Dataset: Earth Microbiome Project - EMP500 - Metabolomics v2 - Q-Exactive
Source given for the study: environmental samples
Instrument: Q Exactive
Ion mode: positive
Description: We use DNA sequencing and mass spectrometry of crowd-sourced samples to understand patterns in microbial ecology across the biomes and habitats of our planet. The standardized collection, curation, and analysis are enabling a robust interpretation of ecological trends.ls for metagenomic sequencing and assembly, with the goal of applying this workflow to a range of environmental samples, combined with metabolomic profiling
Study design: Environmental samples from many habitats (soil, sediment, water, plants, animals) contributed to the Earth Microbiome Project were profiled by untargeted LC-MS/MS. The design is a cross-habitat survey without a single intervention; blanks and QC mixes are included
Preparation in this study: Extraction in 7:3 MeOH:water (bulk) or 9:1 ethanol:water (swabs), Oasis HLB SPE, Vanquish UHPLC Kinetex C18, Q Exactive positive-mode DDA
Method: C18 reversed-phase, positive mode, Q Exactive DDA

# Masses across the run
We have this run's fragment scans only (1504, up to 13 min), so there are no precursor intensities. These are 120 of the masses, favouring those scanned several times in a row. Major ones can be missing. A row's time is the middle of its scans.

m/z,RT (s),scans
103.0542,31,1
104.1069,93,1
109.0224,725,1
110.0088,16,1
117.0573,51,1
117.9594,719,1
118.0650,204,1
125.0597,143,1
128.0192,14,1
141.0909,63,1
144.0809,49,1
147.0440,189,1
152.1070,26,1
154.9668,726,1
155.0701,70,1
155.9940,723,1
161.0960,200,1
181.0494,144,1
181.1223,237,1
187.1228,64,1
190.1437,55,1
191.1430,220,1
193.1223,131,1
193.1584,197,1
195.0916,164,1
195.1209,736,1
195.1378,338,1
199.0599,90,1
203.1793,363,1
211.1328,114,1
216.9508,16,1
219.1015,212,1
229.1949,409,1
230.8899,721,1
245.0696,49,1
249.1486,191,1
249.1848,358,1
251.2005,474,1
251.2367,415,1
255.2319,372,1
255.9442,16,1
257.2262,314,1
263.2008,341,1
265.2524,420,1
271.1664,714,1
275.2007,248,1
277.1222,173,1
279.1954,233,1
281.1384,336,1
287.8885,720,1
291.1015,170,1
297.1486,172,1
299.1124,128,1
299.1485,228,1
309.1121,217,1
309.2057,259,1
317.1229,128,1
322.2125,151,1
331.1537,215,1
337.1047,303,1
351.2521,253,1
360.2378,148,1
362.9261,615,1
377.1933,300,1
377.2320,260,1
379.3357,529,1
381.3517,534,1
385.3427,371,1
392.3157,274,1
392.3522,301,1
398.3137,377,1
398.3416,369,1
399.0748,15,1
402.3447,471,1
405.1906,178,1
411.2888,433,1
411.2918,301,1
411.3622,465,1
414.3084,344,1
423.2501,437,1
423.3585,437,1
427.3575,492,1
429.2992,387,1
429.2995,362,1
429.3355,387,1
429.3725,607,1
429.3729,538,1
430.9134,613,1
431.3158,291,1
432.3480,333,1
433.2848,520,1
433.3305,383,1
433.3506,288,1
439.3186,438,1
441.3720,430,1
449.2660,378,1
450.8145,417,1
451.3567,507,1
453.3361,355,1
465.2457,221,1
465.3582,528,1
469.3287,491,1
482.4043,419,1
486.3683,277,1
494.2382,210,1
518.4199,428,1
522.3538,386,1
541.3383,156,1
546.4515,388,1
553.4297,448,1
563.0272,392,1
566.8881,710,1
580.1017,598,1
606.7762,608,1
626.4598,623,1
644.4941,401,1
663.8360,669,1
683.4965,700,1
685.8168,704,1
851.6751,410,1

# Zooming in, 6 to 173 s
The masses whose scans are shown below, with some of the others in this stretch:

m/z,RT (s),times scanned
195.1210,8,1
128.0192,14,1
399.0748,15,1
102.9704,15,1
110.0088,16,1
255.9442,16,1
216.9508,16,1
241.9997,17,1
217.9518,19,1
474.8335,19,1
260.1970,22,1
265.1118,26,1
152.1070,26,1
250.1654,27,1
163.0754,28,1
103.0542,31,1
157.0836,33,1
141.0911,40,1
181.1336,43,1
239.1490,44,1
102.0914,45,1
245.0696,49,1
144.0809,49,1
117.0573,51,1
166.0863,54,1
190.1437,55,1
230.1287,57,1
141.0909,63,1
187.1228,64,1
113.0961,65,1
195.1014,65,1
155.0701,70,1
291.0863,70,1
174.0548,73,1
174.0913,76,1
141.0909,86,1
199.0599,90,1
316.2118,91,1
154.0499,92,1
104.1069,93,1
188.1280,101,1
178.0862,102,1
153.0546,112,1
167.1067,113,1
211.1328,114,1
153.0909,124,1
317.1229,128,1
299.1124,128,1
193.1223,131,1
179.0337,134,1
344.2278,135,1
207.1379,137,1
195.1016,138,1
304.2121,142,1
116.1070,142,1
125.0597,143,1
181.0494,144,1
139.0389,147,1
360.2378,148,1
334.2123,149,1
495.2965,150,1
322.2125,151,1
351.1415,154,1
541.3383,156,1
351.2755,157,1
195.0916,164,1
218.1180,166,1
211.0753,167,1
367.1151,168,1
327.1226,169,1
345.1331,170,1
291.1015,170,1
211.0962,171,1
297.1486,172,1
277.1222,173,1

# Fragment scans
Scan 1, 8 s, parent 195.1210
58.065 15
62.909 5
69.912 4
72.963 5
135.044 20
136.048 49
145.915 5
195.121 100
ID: Ion formula probably C11H16NO2+. The selected precursor is its M+1 isotope peak.

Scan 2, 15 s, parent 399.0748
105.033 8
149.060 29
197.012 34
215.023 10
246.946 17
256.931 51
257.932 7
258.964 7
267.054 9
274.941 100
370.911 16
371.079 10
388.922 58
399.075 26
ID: Reads as inorganic or metal-containing ion.

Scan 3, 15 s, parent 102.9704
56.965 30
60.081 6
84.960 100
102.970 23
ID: Reads as inorganic or metal-containing ion.

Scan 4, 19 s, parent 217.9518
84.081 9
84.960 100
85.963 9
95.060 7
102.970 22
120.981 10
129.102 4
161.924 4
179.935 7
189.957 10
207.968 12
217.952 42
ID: Reads as inorganic or metal-containing ion.

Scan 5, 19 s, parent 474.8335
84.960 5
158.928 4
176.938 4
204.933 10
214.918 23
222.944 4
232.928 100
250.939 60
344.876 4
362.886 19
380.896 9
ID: Reads as inorganic or metal-containing ion.

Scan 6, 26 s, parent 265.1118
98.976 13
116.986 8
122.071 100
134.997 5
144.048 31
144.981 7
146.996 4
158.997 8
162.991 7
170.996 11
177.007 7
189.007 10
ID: Composition C12H17N4OS+; not identified further. Class: Diazines.
Peak assignments: 122.071 C6H8N3+ (loss of C6H9NOS); 144.048 C6H10NOS+ (loss of C6H7N3)

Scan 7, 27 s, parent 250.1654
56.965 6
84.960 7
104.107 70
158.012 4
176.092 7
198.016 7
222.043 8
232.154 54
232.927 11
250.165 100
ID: Ion formula probably C11H24NO5+. This ion alone may not settle the call.
Peak assignments: 104.107 C5H14NO+ (loss of C6H10O4); 176.092 C7H14NO4+ (loss of C4H10O); 232.154 C11H22NO4+ (loss of H2O); 250.165 precursor

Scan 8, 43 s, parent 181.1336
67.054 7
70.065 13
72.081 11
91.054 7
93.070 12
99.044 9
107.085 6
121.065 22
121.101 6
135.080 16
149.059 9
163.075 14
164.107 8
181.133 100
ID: Composition C10H17N2O+; not identified further.
Peak assignments: 67.054 C5H7+ (loss of C5H10N2O); 70.065 C4H8N+ (loss of C6H9NO); 72.081 C4H10N+ (loss of C6H7NO); 91.054 C7H7+ (loss of C3H10N2O); 93.070 C7H9+ (loss of C3H8N2O); 107.085 C8H11+ (loss of C2H6N2O); 121.065 C8H9O+ (loss of C2H8N2); 135.080 C9H11O+ (loss of CH6N2); 164.107 C10H14NO+ (loss of NH3); 181.133 precursor

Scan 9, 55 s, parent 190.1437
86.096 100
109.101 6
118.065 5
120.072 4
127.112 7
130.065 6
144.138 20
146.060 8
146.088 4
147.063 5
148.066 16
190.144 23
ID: Ion C9H20NO3+, likely [M+H]+ of C9H19NO3; structure open. Class: Carboxylic acids and derivatives.
Ranked candidates for C9H19NO3 [M+H]+: CCC(C)C(NC(C)CO)C(=O)O: 0.15; CC(C)CC(NC(C)CO)C(=O)O: 0.09; something else: 0.76
Peak assignments: 86.096 C5H12N+ (loss of C4H8O3); 109.101 C8H13+; 127.112 C8H15O+ (loss of CH5NO2); 144.138 C8H18NO+ (loss of CH2O2); 190.144 precursor

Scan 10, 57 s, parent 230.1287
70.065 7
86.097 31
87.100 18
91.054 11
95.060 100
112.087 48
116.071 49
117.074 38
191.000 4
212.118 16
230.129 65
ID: Ion C13H16N3O+, likely [M+H]+ of C13H15N3O; structure open.
Ranked candidates for C13H15N3O [M+H]+: N-[2-(1H-imidazol-5-yl)ethyl]-2-phenylacetamide, O=C(Cc1ccccc1)NCCc1cnc[nH]1: 0.42; N-[2-(1H-imidazol-2-yl)ethyl]-2-phenylacetamide, O=C(Cc1ccccc1)NCCc1ncc[nH]1: 0.04; something else: 0.54
Peak assignments: 70.065 C4H8N+ (loss of C9H8N2O); 86.097 C5H12N+ (loss of C8H4N2O); 91.054 C7H7+ (loss of C6H9N3O); 95.060 C5H7N2+ (loss of C8H9NO); 112.087 C5H10N3+ (loss of C8H6O); 212.118 C13H14N3+ (loss of H2O); 230.129 precursor

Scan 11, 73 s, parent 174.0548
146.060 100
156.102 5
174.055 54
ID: Ion C10H8NO2+, likely [M+H]+ of C10H7NO2; structure open.
Ranked candidates for C10H7NO2 [M+H]+: N-Phenylmaleimide, O=C1C=CC(=O)N1c1ccccc1: 0.14; 2-quinolinecarboxylic acid, O=C(O)c1ccc2ccccc2n1: 0.04; something else: 0.82
Peak assignments: 146.060 C9H8NO+ (loss of CO); 174.055 precursor

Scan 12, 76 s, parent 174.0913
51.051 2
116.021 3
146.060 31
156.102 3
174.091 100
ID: Ion C11H12NO+, likely [M+H]+ of C11H11NO; structure open.
Peak assignments: 146.060 C9H8NO+ (loss of C2H4); 174.091 precursor

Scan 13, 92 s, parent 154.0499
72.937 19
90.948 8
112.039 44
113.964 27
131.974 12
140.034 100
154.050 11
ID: Ion C7H8NO3+, likely [M+H]+ of C7H7NO3; structure open. Class: Pyridines and derivatives.
Ranked candidates for C7H7NO3 [M+H]+: methyl 3-hydroxypyridine-2-carboxylate, COC(=O)c1ncccc1O: 0.09; methyl 5-hydroxypyridine-2-carboxylate, COC(=O)c1ccc(O)cn1: 0.06; methyl 4-methylidene-5-oxo-1H-pyrrole-2-carboxylate, C=C1C=C(C(=O)OC)NC1=O: 0.03; something else: 0.82
Peak assignments: 112.039 C5H6NO2+ (loss of C2H2O); 140.034 C6H6NO3+ (loss of CH2); 154.050 precursor

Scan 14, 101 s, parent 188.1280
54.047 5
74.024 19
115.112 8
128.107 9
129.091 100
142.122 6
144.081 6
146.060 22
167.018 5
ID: Ion C9H18NO3+, likely [M+H]+ of C9H17NO3; structure open. Class: Carboxylic acids and derivatives.
Ranked candidates for C9H17NO3 [M+H]+: 2-amino-4-oxononanoic acid, CCCCCC(=O)CC(N)C(=O)O: 0.45; something else: 0.55
Peak assignments: 74.024 C2H4NO2+ (loss of C7H14O); 115.112 C7H15O+ (loss of C2H3NO2); 128.107 C7H14NO+ (loss of C2H4O2); 129.091 C7H13O2+ (loss of C2H5NO); 142.122 C8H16NO+ (loss of CH2O2)

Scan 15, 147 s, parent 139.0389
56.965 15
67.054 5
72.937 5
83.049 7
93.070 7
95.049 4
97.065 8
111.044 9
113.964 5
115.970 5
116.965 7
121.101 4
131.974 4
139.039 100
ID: Ion formula probably C7H7O3+.

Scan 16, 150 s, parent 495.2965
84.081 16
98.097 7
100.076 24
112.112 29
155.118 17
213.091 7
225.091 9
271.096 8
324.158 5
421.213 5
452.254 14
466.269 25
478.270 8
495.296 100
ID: Ion C28H39N4O4+, likely [M+H]+ of C28H38N4O4; structure open. Class: Macrolactams.
Ranked candidates for C28H38N4O4 [M+H]+: O=C1CC2NCCCNCCCCN(CCCN1)C(=O)CCc1ccc(O)c(c1)Oc1ccc2cc1 (in silico): 0.18; something else: 0.82
Peak assignments: 84.081 C5H10N+; 98.097 C6H12N+; 100.076 C5H10NO+; 112.112 C7H14N+; 155.118 C8H15N2O+; 213.091 C14H13O2+; 225.091 C15H13O2+; 271.096 C16H15O4+; 324.158 C18H20N4O2+•; 421.213 C25H29N2O4+ (loss of C3H10N2); 452.254 C26H34N3O4+ (loss of C2H5N); 466.269 C27H36N3O4+ (loss of CH3N); 478.270 C28H36N3O4+ (loss of NH3); 495.296 precursor

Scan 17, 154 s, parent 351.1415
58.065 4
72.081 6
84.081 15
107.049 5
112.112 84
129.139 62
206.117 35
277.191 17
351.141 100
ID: Small ions: 129.139 C7H17N2+, 112.112 C7H14N+, 107.049 C7H7O+, 84.081 C5H10N+, 72.081 C4H10N+, 58.065 C3H8N+. Possible markers: 84.081 (lysine or pipecolate immonium). Formula candidates: C14H19N6O5+, score 0.21.

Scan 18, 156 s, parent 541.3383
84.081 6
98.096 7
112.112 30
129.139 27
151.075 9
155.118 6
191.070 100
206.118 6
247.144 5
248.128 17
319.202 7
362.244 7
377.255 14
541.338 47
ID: Ion C30H45N4O5+, likely [M+H]+ of C30H44N4O5; structure open.
Peak assignments: 84.081 C5H10N+; 98.096 C6H12N+; 112.112 C7H14N+; 129.139 C7H17N2+; 151.075 C9H11O2+; 155.118 C8H15N2O+; 191.070 C11H11O3+; 206.118 C12H16NO2+; 247.144 C14H19N2O2+; 248.128 C14H18NO3+; 319.202 C18H27N2O3+; 362.244 C20H32N3O3+ (loss of C10H13NO2); 377.255 C20H33N4O3+ (loss of C10H12O2); 541.338 precursor

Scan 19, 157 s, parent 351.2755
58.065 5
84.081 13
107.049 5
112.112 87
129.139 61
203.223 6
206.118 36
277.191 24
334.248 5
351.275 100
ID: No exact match. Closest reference: FA 8:2;O amide of spermine ([M+H-H2O]+ 323.2805), shifted by +27.9949 (+CO). Ion formula C19H35N4O2+. The formula is firmer than the structure.
Peak assignments: 58.065 C3H8N+; 84.081 C5H10N+; 112.112 C7H14N+; 129.139 C7H17N2+; 206.118 C12H16NO2+ (loss of C7H19N3); 277.191 C16H25N2O2+ (loss of C3H10N2); 351.275 precursor

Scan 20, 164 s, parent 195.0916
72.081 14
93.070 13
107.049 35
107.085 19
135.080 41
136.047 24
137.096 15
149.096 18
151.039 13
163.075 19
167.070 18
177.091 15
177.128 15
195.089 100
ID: Small ions: 107.085 C8H11+, 93.070 C7H9+, 72.081 C4H10N+.

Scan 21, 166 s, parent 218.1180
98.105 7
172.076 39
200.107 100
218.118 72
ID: Ion formula probably C13H16NO2+.
Peak assignments: 172.076 C11H10NO+ (loss of C2H6O); 200.107 C13H14NO+ (loss of H2O); 218.118 precursor

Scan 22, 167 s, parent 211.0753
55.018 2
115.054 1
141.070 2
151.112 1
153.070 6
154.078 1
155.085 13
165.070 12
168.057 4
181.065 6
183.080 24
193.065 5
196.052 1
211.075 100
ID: Composition C14H11O2+; not identified further. Possibly formed in the source.
Peak assignments: 55.018 C3H3O+ (loss of C11H8O); 115.054 C9H7+ (loss of C5H4O2); 141.070 C11H9+ (loss of C3H2O2); 153.070 C12H9+ (loss of C2H2O2); 155.085 C12H11+ (loss of C2O2); 165.070 C13H9+ (loss of CH2O2); 168.057 C12H8O+•; 181.065 C13H9O+ (loss of CH2O); 183.080 C13H11O+ (loss of CO); 193.065 C14H9O+ (loss of H2O); 211.075 precursor

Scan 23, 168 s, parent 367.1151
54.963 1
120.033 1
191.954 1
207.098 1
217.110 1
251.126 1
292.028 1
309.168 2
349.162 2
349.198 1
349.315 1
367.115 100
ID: Ion formula probably C19H20NaO6+.

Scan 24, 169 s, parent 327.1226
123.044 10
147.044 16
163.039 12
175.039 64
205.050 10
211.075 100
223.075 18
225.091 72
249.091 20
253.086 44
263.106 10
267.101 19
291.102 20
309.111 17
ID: Composition C19H19O5+; not identified further.
Peak assignments: 123.044 C7H7O2+; 147.044 C9H7O2+ (loss of C10H12O3); 163.039 C9H7O3+ (loss of C10H12O2); 175.039 C10H7O3+ (loss of C9H12O2); 205.050 C11H9O4+ (loss of C8H10O); 211.075 C14H11O2+ (loss of C5H8O3); 223.075 C15H11O2+ (loss of C4H8O3); 225.091 C15H13O2+ (loss of C4H6O3); 249.091 C17H13O2+ (loss of C2H6O3); 253.086 C16H13O3+ (loss of C3H6O2); 263.106 C18H15O2+ (loss of CH2O2 + H2O); 267.101 C17H15O3+ (loss of C2H4O2); 291.102 C19H15O3+ (loss of 2 H2O)

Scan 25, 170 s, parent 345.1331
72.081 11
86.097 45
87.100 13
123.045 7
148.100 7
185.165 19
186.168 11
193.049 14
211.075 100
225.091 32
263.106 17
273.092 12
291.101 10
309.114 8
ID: Small ions: 123.045 C7H7O2+, 86.097 C5H12N+. Possible markers: 86.097 (leucine or isoleucine immonium).

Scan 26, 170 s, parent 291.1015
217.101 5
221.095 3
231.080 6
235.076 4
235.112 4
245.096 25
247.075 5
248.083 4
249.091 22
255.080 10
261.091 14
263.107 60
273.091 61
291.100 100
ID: Composition C19H15O3+; not identified further.
Peak assignments: 217.101 C17H13+ (loss of C2H2O3); 231.080 C17H11O+ (loss of C2H4O2); 235.076 C16H11O2+ (loss of C3H4O); 235.112 C17H15O+ (loss of C2O2); 245.096 C18H13O+ (loss of CH2O2); 247.075 C17H11O2+ (loss of C2H4O); 249.091 C17H13O2+ (loss of C2H2O); 255.080 C19H11O+ (loss of 2 H2O); 261.091 C18H13O2+ (loss of CH2O); 263.107 C18H15O2+ (loss of CO); 273.091 C19H13O2+ (loss of H2O); 291.100 precursor

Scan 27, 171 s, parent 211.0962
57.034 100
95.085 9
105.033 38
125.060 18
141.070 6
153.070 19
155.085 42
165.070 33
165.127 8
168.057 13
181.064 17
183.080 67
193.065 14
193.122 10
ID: Ion C11H15O4+, likely [M+H]+ of C11H14O4; structure open.

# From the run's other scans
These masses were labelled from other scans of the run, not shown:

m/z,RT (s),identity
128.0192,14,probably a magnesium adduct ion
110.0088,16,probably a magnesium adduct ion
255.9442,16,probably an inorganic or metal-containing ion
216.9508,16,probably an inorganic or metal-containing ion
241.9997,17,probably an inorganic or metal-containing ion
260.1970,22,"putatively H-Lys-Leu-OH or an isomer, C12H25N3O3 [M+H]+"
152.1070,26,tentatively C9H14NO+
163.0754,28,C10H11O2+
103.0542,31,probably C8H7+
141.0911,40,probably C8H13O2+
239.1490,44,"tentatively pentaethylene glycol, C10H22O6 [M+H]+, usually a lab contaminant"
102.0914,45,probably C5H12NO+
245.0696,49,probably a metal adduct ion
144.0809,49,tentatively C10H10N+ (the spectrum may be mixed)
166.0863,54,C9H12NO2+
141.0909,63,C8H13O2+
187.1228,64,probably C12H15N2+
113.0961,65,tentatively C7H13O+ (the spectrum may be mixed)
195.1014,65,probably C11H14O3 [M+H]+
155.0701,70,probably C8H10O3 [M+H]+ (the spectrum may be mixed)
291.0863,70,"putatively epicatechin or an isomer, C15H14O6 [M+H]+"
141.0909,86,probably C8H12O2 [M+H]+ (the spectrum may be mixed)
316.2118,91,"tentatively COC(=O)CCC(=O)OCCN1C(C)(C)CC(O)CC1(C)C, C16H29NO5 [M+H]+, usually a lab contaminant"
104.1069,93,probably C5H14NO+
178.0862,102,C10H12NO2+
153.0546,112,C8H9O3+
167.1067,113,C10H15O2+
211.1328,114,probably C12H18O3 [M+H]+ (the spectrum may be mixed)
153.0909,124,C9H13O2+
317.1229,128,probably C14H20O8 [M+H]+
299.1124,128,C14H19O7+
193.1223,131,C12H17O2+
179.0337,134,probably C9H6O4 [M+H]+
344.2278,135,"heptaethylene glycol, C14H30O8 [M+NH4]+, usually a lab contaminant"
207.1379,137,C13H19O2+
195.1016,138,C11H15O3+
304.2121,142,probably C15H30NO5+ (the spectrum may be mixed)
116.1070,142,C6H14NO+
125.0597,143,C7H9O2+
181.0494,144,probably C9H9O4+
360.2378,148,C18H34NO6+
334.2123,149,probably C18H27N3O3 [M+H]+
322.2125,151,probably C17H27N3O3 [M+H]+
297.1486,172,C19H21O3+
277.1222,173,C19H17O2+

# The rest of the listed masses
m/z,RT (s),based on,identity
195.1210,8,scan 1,perhaps an isotope peak of C11H16NO2+
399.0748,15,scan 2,probably an inorganic or metal-containing ion
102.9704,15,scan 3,probably an inorganic or metal-containing ion
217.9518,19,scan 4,probably an inorganic or metal-containing ion
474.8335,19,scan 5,probably an inorganic or metal-containing ion
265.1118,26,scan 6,C12H17N4OS+
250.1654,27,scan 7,tentatively C11H24NO5+
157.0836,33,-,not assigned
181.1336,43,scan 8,C10H17N2O+
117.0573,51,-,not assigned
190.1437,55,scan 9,probably C9H19NO3 [M+H]+
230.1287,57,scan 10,probably C13H15N3O [M+H]+
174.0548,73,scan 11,probably C10H7NO2 [M+H]+
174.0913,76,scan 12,probably C11H11NO [M+H]+
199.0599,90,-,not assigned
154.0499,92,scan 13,probably C7H7NO3 [M+H]+
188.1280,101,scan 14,probably C9H17NO3 [M+H]+
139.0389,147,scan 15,tentatively C7H7O3+
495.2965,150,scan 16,probably C28H38N4O4 [M+H]+
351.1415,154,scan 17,not assigned
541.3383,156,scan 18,probably C30H44N4O5 [M+H]+
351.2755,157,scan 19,C19H35N4O2+
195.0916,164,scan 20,not assigned
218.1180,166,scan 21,tentatively C13H16NO2+
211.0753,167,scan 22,C14H11O2+
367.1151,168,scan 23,tentatively C19H20NaO6+
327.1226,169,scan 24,C19H19O5+
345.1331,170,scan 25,not assigned
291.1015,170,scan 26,C19H15O3+
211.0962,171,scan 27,probably C11H14O4 [M+H]+